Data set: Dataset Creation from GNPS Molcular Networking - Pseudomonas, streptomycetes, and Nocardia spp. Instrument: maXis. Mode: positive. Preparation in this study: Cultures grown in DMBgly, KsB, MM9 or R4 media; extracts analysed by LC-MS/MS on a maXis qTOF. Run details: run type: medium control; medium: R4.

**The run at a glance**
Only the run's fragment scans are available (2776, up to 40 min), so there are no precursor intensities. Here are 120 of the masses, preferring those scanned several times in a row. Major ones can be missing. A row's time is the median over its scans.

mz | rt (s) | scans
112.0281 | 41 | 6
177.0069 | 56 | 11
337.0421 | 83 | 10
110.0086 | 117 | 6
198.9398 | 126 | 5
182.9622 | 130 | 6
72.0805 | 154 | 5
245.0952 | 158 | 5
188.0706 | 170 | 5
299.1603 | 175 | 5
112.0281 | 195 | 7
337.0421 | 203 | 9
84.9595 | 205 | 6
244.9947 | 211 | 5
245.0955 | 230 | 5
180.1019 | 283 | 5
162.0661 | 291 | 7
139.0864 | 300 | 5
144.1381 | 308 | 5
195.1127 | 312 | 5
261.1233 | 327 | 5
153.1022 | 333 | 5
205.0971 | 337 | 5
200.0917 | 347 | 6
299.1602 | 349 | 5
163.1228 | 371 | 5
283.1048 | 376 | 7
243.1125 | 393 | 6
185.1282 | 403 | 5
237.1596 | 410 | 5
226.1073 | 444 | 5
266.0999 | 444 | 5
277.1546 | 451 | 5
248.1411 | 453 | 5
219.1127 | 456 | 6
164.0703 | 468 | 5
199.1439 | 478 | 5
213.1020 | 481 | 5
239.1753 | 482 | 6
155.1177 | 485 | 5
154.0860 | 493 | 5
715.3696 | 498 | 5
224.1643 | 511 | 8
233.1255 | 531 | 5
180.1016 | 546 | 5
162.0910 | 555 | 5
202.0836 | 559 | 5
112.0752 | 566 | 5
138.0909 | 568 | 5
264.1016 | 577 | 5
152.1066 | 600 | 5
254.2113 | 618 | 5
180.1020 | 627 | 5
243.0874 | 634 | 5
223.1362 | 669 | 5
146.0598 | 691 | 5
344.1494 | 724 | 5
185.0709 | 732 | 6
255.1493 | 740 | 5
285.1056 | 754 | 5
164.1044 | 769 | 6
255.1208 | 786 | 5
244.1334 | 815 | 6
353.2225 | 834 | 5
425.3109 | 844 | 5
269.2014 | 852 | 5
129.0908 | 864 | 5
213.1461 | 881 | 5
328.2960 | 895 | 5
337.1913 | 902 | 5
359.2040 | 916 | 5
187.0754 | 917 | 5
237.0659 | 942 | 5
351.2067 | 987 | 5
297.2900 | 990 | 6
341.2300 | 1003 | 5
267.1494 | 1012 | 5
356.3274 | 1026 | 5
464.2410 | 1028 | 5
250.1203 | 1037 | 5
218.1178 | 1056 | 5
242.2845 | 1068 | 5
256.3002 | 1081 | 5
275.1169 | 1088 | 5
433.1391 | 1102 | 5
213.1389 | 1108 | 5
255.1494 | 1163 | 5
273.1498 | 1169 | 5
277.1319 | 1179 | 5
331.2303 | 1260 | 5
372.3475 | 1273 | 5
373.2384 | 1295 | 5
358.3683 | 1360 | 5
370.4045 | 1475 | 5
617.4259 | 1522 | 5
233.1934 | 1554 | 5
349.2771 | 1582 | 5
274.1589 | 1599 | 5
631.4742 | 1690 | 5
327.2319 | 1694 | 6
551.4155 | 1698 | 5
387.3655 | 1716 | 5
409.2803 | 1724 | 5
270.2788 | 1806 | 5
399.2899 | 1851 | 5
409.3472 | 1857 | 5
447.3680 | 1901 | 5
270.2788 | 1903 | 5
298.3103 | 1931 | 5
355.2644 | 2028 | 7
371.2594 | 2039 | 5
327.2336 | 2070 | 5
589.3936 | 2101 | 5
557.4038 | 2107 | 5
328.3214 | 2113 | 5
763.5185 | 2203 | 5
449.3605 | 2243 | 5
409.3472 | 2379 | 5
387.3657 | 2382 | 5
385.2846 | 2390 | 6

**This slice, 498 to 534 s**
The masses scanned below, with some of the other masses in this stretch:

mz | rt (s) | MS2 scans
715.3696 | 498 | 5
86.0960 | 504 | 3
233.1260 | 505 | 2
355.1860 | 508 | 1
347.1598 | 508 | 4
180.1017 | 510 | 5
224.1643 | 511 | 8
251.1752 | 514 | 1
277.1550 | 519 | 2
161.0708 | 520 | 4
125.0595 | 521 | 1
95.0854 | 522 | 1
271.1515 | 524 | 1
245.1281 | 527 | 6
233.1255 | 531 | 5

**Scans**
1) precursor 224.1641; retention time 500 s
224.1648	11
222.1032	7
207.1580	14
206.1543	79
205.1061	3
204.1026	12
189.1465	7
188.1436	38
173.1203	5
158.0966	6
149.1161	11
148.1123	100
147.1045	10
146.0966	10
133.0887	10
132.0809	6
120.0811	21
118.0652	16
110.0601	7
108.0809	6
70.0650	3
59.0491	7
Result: Ion C13H22NO2+, likely [M+H]+ of C13H21NO2; structure open. Confidence 0.97. Likely class: Benzene and substituted derivatives.
Chance of each structure for C13H21NO2 [M+H]+:
1-[N-(2-hydroxypropyl)-4-methylanilino]propan-2-ol, Cc1ccc(N(CC(C)O)CC(C)O)cc1, p=34%
1-[N-(2-hydroxypropyl)-3-methylanilino]propan-2-ol, Cc1cccc(N(CC(C)O)CC(C)O)c1, p=15%
1-[N-(2-hydroxypropyl)-2-methylanilino]propan-2-ol, Cc1ccccc1N(CC(C)O)CC(C)O, p=6%
something else, p=45%
Fragment ions:
224.1648: C13H22NO2+ precursor
206.1543: C13H20NO+ loss of H2O
188.1436: C13H18N+ loss of 2 H2O
158.0966: C11H12N+
148.1123: C10H14N+ loss of C3H8O2
147.1045: C10H13N+•
146.0966: C10H12N+
120.0811: C8H10N+
118.0652: C8H8N+
110.0601: C6H8NO+
108.0809: C7H10N+
59.0491: C3H7O+

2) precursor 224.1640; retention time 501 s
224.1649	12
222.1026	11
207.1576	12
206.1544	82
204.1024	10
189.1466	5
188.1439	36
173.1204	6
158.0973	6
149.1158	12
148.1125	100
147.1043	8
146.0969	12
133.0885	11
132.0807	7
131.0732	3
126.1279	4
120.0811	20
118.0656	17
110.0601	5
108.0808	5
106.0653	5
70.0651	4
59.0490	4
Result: Ion C13H22NO2+, likely [M+H]+ of C13H21NO2; structure open. Confidence 0.98. Likely class: Benzene and substituted derivatives.
Chance of each structure for C13H21NO2 [M+H]+:
1-[N-(2-hydroxypropyl)-4-methylanilino]propan-2-ol, Cc1ccc(N(CC(C)O)CC(C)O)cc1, p=34%
1-[N-(2-hydroxypropyl)-3-methylanilino]propan-2-ol, Cc1cccc(N(CC(C)O)CC(C)O)c1, p=15%
1-[N-(2-hydroxypropyl)-2-methylanilino]propan-2-ol, Cc1ccccc1N(CC(C)O)CC(C)O, p=6%
something else, p=45%
Fragment ions:
224.1649: C13H22NO2+ precursor
206.1544: C13H20NO+ loss of H2O
188.1439: C13H18N+ loss of 2 H2O
158.0973: C11H12N+
148.1125: C10H14N+ loss of C3H8O2
146.0969: C10H12N+
120.0811: C8H10N+
118.0656: C8H8N+
110.0601: C6H8NO+
108.0808: C7H10N+
106.0653: C7H8N+

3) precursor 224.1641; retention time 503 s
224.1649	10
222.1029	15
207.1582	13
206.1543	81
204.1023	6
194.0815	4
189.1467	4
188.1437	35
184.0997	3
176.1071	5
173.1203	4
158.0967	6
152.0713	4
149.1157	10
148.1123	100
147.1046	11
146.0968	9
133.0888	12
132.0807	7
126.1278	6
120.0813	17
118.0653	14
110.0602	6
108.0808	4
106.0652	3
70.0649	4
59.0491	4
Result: Ion C13H22NO2+, likely [M+H]+ of C13H21NO2; structure open. Confidence 0.97. Likely class: Benzene and substituted derivatives.
Chance of each structure for C13H21NO2 [M+H]+:
1-[N-(2-hydroxypropyl)-4-methylanilino]propan-2-ol, Cc1ccc(N(CC(C)O)CC(C)O)cc1, p=34%
1-[N-(2-hydroxypropyl)-3-methylanilino]propan-2-ol, Cc1cccc(N(CC(C)O)CC(C)O)c1, p=15%
1-[N-(2-hydroxypropyl)-2-methylanilino]propan-2-ol, Cc1ccccc1N(CC(C)O)CC(C)O, p=6%
something else, p=45%
Fragment ions:
224.1649: C13H22NO2+ precursor
206.1543: C13H20NO+ loss of H2O
188.1437: C13H18N+ loss of 2 H2O
176.1071: C11H14NO+
158.0967: C11H12N+
152.0713: C8H10NO2+ loss of C5H12
148.1123: C10H14N+ loss of C3H8O2
147.1046: C10H13N+•
146.0968: C10H12N+
126.1278: C8H16N+ loss of C5H6O2
120.0813: C8H10N+
118.0653: C8H8N+
110.0602: C6H8NO+
108.0808: C7H10N+
70.0649: C4H8N+
59.0491: C3H7O+

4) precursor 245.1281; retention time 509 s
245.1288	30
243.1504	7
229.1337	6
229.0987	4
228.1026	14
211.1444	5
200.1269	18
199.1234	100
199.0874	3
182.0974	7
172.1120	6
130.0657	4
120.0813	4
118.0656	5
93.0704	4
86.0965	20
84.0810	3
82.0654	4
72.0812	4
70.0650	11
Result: Ion C14H17N2O2+, likely [M+H]+ of C14H16N2O2; structure open. Confidence 0.77.
Fragment ions:
245.1288: C14H17N2O2+ precursor
228.1026: C14H14NO2+ loss of NH3
199.1234: C13H15N2+ loss of CH2O2
182.0974: C13H12N+ loss of CH5NO2
172.1120: C12H14N+ loss of C2H3NO2
118.0656: C8H8N+
93.0704: C7H9+
86.0965: C5H12N+
70.0650: C4H8N+

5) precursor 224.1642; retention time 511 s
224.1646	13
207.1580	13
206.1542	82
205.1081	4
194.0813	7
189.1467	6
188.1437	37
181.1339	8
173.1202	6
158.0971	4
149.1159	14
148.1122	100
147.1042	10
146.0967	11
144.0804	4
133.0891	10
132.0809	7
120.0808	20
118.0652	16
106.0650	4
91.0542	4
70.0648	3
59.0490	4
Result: Ion C13H22NO2+, likely [M+H]+ of C13H21NO2; structure open. Confidence 0.98. Likely class: Benzene and substituted derivatives.
Chance of each structure for C13H21NO2 [M+H]+:
1-[N-(2-hydroxypropyl)-4-methylanilino]propan-2-ol, Cc1ccc(N(CC(C)O)CC(C)O)cc1, p=34%
1-[N-(2-hydroxypropyl)-3-methylanilino]propan-2-ol, Cc1cccc(N(CC(C)O)CC(C)O)c1, p=15%
1-[N-(2-hydroxypropyl)-2-methylanilino]propan-2-ol, Cc1ccccc1N(CC(C)O)CC(C)O, p=6%
something else, p=45%
Fragment ions:
224.1646: C13H22NO2+ precursor
206.1542: C13H20NO+ loss of H2O
188.1437: C13H18N+ loss of 2 H2O
158.0971: C11H12N+
148.1122: C10H14N+ loss of C3H8O2
146.0967: C10H12N+
120.0808: C8H10N+
118.0652: C8H8N+
59.0490: C3H7O+

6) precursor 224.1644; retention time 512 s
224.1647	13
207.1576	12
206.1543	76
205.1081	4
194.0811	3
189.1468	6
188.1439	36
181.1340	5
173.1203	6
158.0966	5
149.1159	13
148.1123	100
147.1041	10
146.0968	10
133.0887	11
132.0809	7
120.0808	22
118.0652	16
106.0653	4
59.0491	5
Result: Ion C13H22NO2+, likely [M+H]+ of C13H21NO2; structure open. Confidence 0.98. Likely class: Benzene and substituted derivatives.
Chance of each structure for C13H21NO2 [M+H]+:
1-[N-(2-hydroxypropyl)-4-methylanilino]propan-2-ol, Cc1ccc(N(CC(C)O)CC(C)O)cc1, p=34%
1-[N-(2-hydroxypropyl)-3-methylanilino]propan-2-ol, Cc1cccc(N(CC(C)O)CC(C)O)c1, p=15%
1-[N-(2-hydroxypropyl)-2-methylanilino]propan-2-ol, Cc1ccccc1N(CC(C)O)CC(C)O, p=6%
something else, p=45%
Fragment ions:
224.1647: C13H22NO2+ precursor
206.1543: C13H20NO+ loss of H2O
188.1439: C13H18N+ loss of 2 H2O
158.0966: C11H12N+
148.1123: C10H14N+ loss of C3H8O2
146.0968: C10H12N+
120.0808: C8H10N+
118.0652: C8H8N+
59.0491: C3H7O+

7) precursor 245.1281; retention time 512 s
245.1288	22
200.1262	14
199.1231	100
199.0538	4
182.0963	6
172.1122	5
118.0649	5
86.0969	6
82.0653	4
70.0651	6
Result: Ion C14H17N2O2+, likely [M+H]+ of C14H16N2O2; structure open. Confidence 0.78.
Fragment ions:
245.1288: C14H17N2O2+ precursor
199.1231: C13H15N2+ loss of CH2O2
182.0963: C13H12N+ loss of CH5NO2
172.1122: C12H14N+ loss of C2H3NO2
118.0649: C8H8N+
86.0969: C5H12N+
70.0651: C4H8N+

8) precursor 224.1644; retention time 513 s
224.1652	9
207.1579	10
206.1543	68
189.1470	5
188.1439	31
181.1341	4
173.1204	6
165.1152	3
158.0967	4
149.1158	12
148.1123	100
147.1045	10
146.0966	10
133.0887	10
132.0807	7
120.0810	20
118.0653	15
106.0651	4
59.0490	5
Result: Ion C13H22NO2+, likely [M+H]+ of C13H21NO2; structure open. Confidence 0.99. Likely class: Benzene and substituted derivatives.
Chance of each structure for C13H21NO2 [M+H]+:
1-[N-(2-hydroxypropyl)-4-methylanilino]propan-2-ol, Cc1ccc(N(CC(C)O)CC(C)O)cc1, p=34%
1-[N-(2-hydroxypropyl)-3-methylanilino]propan-2-ol, Cc1cccc(N(CC(C)O)CC(C)O)c1, p=15%
1-[N-(2-hydroxypropyl)-2-methylanilino]propan-2-ol, Cc1ccccc1N(CC(C)O)CC(C)O, p=6%
something else, p=45%
Fragment ions:
224.1652: C13H22NO2+ precursor
206.1543: C13H20NO+ loss of H2O
188.1439: C13H18N+ loss of 2 H2O
158.0967: C11H12N+
148.1123: C10H14N+ loss of C3H8O2
146.0966: C10H12N+
120.0810: C8H10N+
118.0653: C8H8N+
59.0490: C3H7O+

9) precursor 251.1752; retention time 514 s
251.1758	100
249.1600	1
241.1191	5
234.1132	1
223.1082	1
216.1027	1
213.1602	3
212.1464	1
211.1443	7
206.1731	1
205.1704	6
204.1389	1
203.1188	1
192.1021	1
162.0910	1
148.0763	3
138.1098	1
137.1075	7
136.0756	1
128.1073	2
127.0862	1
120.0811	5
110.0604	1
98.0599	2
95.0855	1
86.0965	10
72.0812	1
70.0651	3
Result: Composition C14H23N2O2+; not identified further. Confidence 0.94.
Fragment ions:
251.1758: C14H23N2O2+ precursor
213.1602: C11H21N2O2+ loss of C3H2
211.1443: C11H19N2O2+ loss of C3H4
205.1704: C13H21N2+ loss of CH2O2
204.1389: C13H18NO+ loss of CH5NO
203.1188: C12H15N2O+
192.1021: C11H14NO2+ loss of C3H9N
162.0910: C10H12NO+ loss of C4H11NO
148.0763: C9H10NO+
137.1075: C8H13N2+
136.0756: C8H10NO+
128.1073: C7H14NO+
127.0862: C6H11N2O+
120.0811: C8H10N+
110.0604: C6H8NO+
98.0599: C5H8NO+
95.0855: C7H11+
86.0965: C5H12N+
72.0812: C4H10N+
70.0651: C4H8N+

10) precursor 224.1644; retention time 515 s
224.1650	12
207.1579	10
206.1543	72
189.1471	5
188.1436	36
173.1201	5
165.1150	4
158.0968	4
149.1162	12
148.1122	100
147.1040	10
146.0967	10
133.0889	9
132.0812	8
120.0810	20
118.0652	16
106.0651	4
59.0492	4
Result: Ion C13H22NO2+, likely [M+H]+ of C13H21NO2; structure open. Confidence 0.99.
Chance of each structure for C13H21NO2 [M+H]+:
1-[N-(2-hydroxypropyl)-4-methylanilino]propan-2-ol, Cc1ccc(N(CC(C)O)CC(C)O)cc1, p=34%
1-[N-(2-hydroxypropyl)-3-methylanilino]propan-2-ol, Cc1cccc(N(CC(C)O)CC(C)O)c1, p=15%
1-[N-(2-hydroxypropyl)-2-methylanilino]propan-2-ol, Cc1ccccc1N(CC(C)O)CC(C)O, p=6%
something else, p=45%
Fragment ions:
224.1650: C13H22NO2+ precursor
206.1543: C13H20NO+ loss of H2O
188.1436: C13H18N+ loss of 2 H2O
158.0968: C11H12N+
148.1122: C10H14N+ loss of C3H8O2
146.0967: C10H12N+
120.0810: C8H10N+
118.0652: C8H8N+
106.0651: C7H8N+
59.0492: C3H7O+

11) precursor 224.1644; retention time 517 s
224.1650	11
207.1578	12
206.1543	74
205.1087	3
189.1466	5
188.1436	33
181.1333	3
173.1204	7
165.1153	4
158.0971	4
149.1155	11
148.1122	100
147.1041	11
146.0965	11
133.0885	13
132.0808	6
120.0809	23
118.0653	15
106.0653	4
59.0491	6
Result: Ion C13H22NO2+, likely [M+H]+ of C13H21NO2; structure open. Confidence 0.98. Likely class: Benzene and substituted derivatives.
Chance of each structure for C13H21NO2 [M+H]+:
1-[N-(2-hydroxypropyl)-4-methylanilino]propan-2-ol, Cc1ccc(N(CC(C)O)CC(C)O)cc1, p=34%
1-[N-(2-hydroxypropyl)-3-methylanilino]propan-2-ol, Cc1cccc(N(CC(C)O)CC(C)O)c1, p=15%
1-[N-(2-hydroxypropyl)-2-methylanilino]propan-2-ol, Cc1ccccc1N(CC(C)O)CC(C)O, p=6%
something else, p=45%
Fragment ions:
224.1650: C13H22NO2+ precursor
206.1543: C13H20NO+ loss of H2O
188.1436: C13H18N+ loss of 2 H2O
158.0971: C11H12N+
148.1122: C10H14N+ loss of C3H8O2
147.1041: C10H13N+•
146.0965: C10H12N+
120.0809: C8H10N+
118.0653: C8H8N+
59.0491: C3H7O+

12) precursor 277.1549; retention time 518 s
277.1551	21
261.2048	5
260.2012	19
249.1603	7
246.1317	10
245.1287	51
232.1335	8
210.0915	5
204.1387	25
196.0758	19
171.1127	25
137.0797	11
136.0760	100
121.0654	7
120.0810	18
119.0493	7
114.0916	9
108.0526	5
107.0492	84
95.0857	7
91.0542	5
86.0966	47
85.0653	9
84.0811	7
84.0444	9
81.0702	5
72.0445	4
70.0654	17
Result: Composition C15H21N2O3+; not identified further. Confidence 0.99. Likely class: Carboxylic acids and derivatives.
Fragment ions:
277.1551: C15H21N2O3+ precursor
249.1603: C14H21N2O2+ loss of CO
245.1287: C14H17N2O2+ loss of CH4O
232.1335: C14H18NO2+ loss of CH3NO
210.0915: C14H12NO+
204.1387: C13H18NO+ loss of C2H3NO2
196.0758: C13H10NO+
171.1127: C8H15N2O2+
136.0760: C8H10NO+
121.0654: C8H9O+
120.0810: C8H10N+
119.0493: C8H7O+
114.0916: C6H12NO+
107.0492: C7H7O+
95.0857: C7H11+
91.0542: C7H7+
86.0966: C5H12N+
85.0653: C5H9O+
84.0811: C5H10N+
84.0444: C4H6NO+
81.0702: C6H9+
72.0445: C3H6NO+
70.0654: C4H8N+

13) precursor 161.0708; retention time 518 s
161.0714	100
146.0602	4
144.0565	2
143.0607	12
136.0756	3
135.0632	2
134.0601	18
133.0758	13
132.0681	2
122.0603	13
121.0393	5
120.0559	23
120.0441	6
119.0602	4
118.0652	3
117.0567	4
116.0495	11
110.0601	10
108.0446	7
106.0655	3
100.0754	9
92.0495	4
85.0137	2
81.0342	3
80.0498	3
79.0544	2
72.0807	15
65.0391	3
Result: Ion C9H9N2O+, likely [M+H]+ of C9H8N2O; structure open. Confidence 0.93.
Fragment ions:
161.0714: C9H9N2O+ precursor
143.0607: C9H7N2+ loss of H2O
134.0601: C8H8NO+ loss of HCN
133.0758: C8H9N2+ loss of CO
122.0603: C7H8NO+ loss of C2HN
121.0393: C6H5N2O+ loss of C3H4
120.0441: C7H6NO+ loss of C2H3N
119.0602: C7H7N2+ loss of C2H2O
118.0652: C8H8N+ loss of HNCO
117.0567: C8H7N+•
116.0495: C8H6N+ loss of CH3NO
108.0446: C6H6NO+ loss of C3H3N
106.0655: C7H8N+ loss of C2HNO
92.0495: C6H6N+ loss of C3H3NO
81.0342: C5H5O+ loss of C4H4N2
80.0498: C5H6N+ loss of C4H3NO
79.0544: C6H7+ loss of C3H2N2O
65.0391: C5H5+ loss of C4H4N2O

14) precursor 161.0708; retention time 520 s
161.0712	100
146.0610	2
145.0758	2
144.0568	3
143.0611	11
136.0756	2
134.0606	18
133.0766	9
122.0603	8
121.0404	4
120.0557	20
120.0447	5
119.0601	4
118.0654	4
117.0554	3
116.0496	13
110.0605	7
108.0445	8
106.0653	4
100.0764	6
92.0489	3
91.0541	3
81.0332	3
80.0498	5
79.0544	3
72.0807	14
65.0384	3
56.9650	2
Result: Ion C9H9N2O+, likely [M+H]+ of C9H8N2O; structure open. Confidence 0.93.
Fragment ions:
161.0712: C9H9N2O+ precursor
143.0611: C9H7N2+ loss of H2O
134.0606: C8H8NO+ loss of HCN
133.0766: C8H9N2+ loss of CO
122.0603: C7H8NO+ loss of C2HN
121.0404: C6H5N2O+ loss of C3H4
120.0447: C7H6NO+ loss of C2H3N
119.0601: C7H7N2+ loss of C2H2O
118.0654: C8H8N+ loss of HNCO
116.0496: C8H6N+ loss of CH3NO
108.0445: C6H6NO+ loss of C3H3N
106.0653: C7H8N+ loss of C2HNO
92.0489: C6H6N+ loss of C3H3NO
91.0541: C7H7+ loss of C2H2N2O
81.0332: C5H5O+ loss of C4H4N2
80.0498: C5H6N+ loss of C4H3NO
79.0544: C6H7+ loss of C3H2N2O
65.0384: C5H5+ loss of C4H4N2O

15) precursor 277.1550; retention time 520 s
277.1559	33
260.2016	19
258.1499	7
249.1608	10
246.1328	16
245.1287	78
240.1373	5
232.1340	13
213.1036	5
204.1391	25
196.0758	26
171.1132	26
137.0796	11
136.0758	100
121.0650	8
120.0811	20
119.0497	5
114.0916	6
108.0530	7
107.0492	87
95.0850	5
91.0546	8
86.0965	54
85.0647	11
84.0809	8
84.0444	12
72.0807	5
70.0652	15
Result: Composition C15H21N2O3+; not identified further. Confidence 1.00. Likely class: Carboxylic acids and derivatives.
Fragment ions:
277.1559: C15H21N2O3+ precursor
249.1608: C14H21N2O2+ loss of CO
245.1287: C14H17N2O2+ loss of CH4O
232.1340: C14H18NO2+ loss of CH3NO
213.1036: C13H13N2O+
204.1391: C13H18NO+ loss of C2H3NO2
196.0758: C13H10NO+
171.1132: C8H15N2O2+
136.0758: C8H10NO+
121.0650: C8H9O+
120.0811: C8H10N+
119.0497: C8H7O+
114.0916: C6H12NO+
107.0492: C7H7O+
95.0850: C7H11+
91.0546: C7H7+
86.0965: C5H12N+
85.0647: C5H9O+
84.0809: C5H10N+
84.0444: C4H6NO+
72.0807: C4H10N+
70.0652: C4H8N+

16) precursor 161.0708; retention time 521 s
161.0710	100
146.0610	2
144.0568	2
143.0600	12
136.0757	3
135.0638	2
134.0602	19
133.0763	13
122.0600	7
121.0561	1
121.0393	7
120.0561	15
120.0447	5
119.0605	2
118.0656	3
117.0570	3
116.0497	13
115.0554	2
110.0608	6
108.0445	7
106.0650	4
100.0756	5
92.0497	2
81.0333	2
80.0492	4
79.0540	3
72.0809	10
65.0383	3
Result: Ion C9H9N2O+, likely [M+H]+ of C9H8N2O; structure open. Confidence 0.93.
Fragment ions:
161.0710: C9H9N2O+ precursor
143.0600: C9H7N2+ loss of H2O
134.0602: C8H8NO+ loss of HCN
133.0763: C8H9N2+ loss of CO
122.0600: C7H8NO+ loss of C2HN
121.0393: C6H5N2O+ loss of C3H4
120.0447: C7H6NO+ loss of C2H3N
119.0605: C7H7N2+ loss of C2H2O
118.0656: C8H8N+ loss of HNCO
117.0570: C8H7N+•
116.0497: C8H6N+ loss of CH3NO
108.0445: C6H6NO+ loss of C3H3N
106.0650: C7H8N+ loss of C2HNO
92.0497: C6H6N+ loss of C3H3NO
81.0333: C5H5O+ loss of C4H4N2
80.0492: C5H6N+ loss of C4H3NO
79.0540: C6H7+ loss of C3H2N2O
65.0383: C5H5+ loss of C4H4N2O

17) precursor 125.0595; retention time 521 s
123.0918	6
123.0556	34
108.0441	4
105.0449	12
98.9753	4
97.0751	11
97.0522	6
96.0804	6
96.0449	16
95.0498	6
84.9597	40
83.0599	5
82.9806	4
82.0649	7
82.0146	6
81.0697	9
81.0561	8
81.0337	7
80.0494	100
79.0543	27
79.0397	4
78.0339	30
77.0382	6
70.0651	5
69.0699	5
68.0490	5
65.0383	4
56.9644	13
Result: Ion formula probably C7H9O2+. Much of the strong signal is not assigned to this ion.

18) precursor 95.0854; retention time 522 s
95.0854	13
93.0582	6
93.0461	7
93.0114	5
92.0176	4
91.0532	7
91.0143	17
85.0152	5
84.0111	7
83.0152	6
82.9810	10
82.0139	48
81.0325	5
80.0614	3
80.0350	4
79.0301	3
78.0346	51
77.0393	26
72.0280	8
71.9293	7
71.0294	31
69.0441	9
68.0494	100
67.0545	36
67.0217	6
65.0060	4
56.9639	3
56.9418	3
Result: Ion formula probably C7H11+. The call may need more than this one scan. Much of the strong signal is not assigned to this ion.

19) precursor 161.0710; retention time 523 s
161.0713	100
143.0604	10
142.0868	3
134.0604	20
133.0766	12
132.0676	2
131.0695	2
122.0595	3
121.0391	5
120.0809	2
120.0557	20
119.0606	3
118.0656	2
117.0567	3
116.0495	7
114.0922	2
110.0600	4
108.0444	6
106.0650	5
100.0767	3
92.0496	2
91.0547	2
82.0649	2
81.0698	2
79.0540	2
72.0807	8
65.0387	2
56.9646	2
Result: Ion C9H9N2O+, likely [M+H]+ of C9H8N2O; structure open. Confidence 0.93.
Fragment ions:
161.0713: C9H9N2O+ precursor
143.0604: C9H7N2+ loss of H2O
134.0604: C8H8NO+ loss of HCN
133.0766: C8H9N2+ loss of CO
121.0391: C6H5N2O+ loss of C3H4
119.0606: C7H7N2+ loss of C2H2O
118.0656: C8H8N+ loss of HNCO
117.0567: C8H7N+•
116.0495: C8H6N+ loss of CH3NO
108.0444: C6H6NO+ loss of C3H3N
106.0650: C7H8N+ loss of C2HNO
92.0496: C6H6N+ loss of C3H3NO
91.0547: C7H7+ loss of C2H2N2O
79.0540: C6H7+ loss of C3H2N2O
65.0387: C5H5+ loss of C4H4N2O

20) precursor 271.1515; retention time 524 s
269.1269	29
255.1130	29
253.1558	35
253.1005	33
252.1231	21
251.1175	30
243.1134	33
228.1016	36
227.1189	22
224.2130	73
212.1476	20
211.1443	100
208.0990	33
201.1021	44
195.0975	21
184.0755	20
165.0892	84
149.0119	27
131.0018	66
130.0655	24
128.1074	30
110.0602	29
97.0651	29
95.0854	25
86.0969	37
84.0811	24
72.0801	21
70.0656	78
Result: Low-mass fragments fit 130.0655 C9H8N+, 95.0854 C7H11+, 86.0969 C5H12N+, 84.0811 C5H10N+, 72.0801 C4H10N+, 70.0656 C4H8N+. Often a marker: 130.0655 (indole methylene), 84.0811 (lysine or pipecolate immonium), 70.0656 (proline immonium); isomers are possible.

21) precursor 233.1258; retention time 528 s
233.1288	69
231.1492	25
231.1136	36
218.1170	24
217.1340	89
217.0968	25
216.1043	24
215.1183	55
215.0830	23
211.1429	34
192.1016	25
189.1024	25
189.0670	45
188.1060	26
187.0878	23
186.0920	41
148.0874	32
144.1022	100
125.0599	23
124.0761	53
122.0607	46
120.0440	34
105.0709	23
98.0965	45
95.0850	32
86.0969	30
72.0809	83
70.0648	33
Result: Ion formula probably C13H17N2O2+. Confidence 0.86.
Fragment ions:
233.1288: C13H17N2O2+ precursor
217.0968: C12H13N2O2+ loss of CH4
215.1183: C13H15N2O+ loss of H2O
192.1016: C11H14NO2+ loss of C2H3N
189.1024: C11H13N2O+ loss of C2H4O
189.0670: C10H9N2O2+ loss of C3H8
187.0878: C11H11N2O+ loss of C2H6O
186.0920: C12H12NO+ loss of CH5NO
144.1022: C7H14NO2+ loss of C6H3N
125.0599: C7H9O2+
124.0761: C7H10NO+
122.0607: C7H8NO+
120.0440: C7H6NO+
105.0709: C8H9+
98.0965: C6H12N+
95.0850: C7H11+
86.0969: C5H12N+
72.0809: C4H10N+
70.0648: C4H8N+

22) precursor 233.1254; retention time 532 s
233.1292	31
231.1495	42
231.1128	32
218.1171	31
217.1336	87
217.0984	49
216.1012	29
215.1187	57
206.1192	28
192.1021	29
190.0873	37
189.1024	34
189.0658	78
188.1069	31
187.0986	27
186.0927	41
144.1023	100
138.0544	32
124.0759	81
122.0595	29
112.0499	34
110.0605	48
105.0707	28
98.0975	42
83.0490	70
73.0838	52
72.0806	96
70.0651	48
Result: Composition C11H18N2NaO2+; not identified further. This ion alone may not settle the call.

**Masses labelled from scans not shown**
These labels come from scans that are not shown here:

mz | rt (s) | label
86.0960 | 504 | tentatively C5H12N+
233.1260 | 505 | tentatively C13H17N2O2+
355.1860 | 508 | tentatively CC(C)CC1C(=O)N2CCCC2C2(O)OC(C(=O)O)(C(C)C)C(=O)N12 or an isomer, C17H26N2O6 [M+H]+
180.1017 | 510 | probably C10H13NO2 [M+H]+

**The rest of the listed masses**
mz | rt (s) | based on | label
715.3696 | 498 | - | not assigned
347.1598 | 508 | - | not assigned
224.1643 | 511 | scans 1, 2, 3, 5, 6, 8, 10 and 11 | probably C13H21NO2 [M+H]+
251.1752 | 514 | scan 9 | C14H23N2O2+
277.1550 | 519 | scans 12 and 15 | C15H21N2O3+
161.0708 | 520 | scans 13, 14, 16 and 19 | probably C9H8N2O [M+H]+
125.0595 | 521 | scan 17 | tentatively C7H9O2+ (the spectrum may be mixed)
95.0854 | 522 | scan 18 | tentatively C7H11+ (the spectrum may be mixed)
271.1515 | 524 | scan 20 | not assigned
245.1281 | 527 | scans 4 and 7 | probably C14H16N2O2 [M+H]+
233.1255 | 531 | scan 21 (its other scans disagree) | tentatively C13H17N2O2+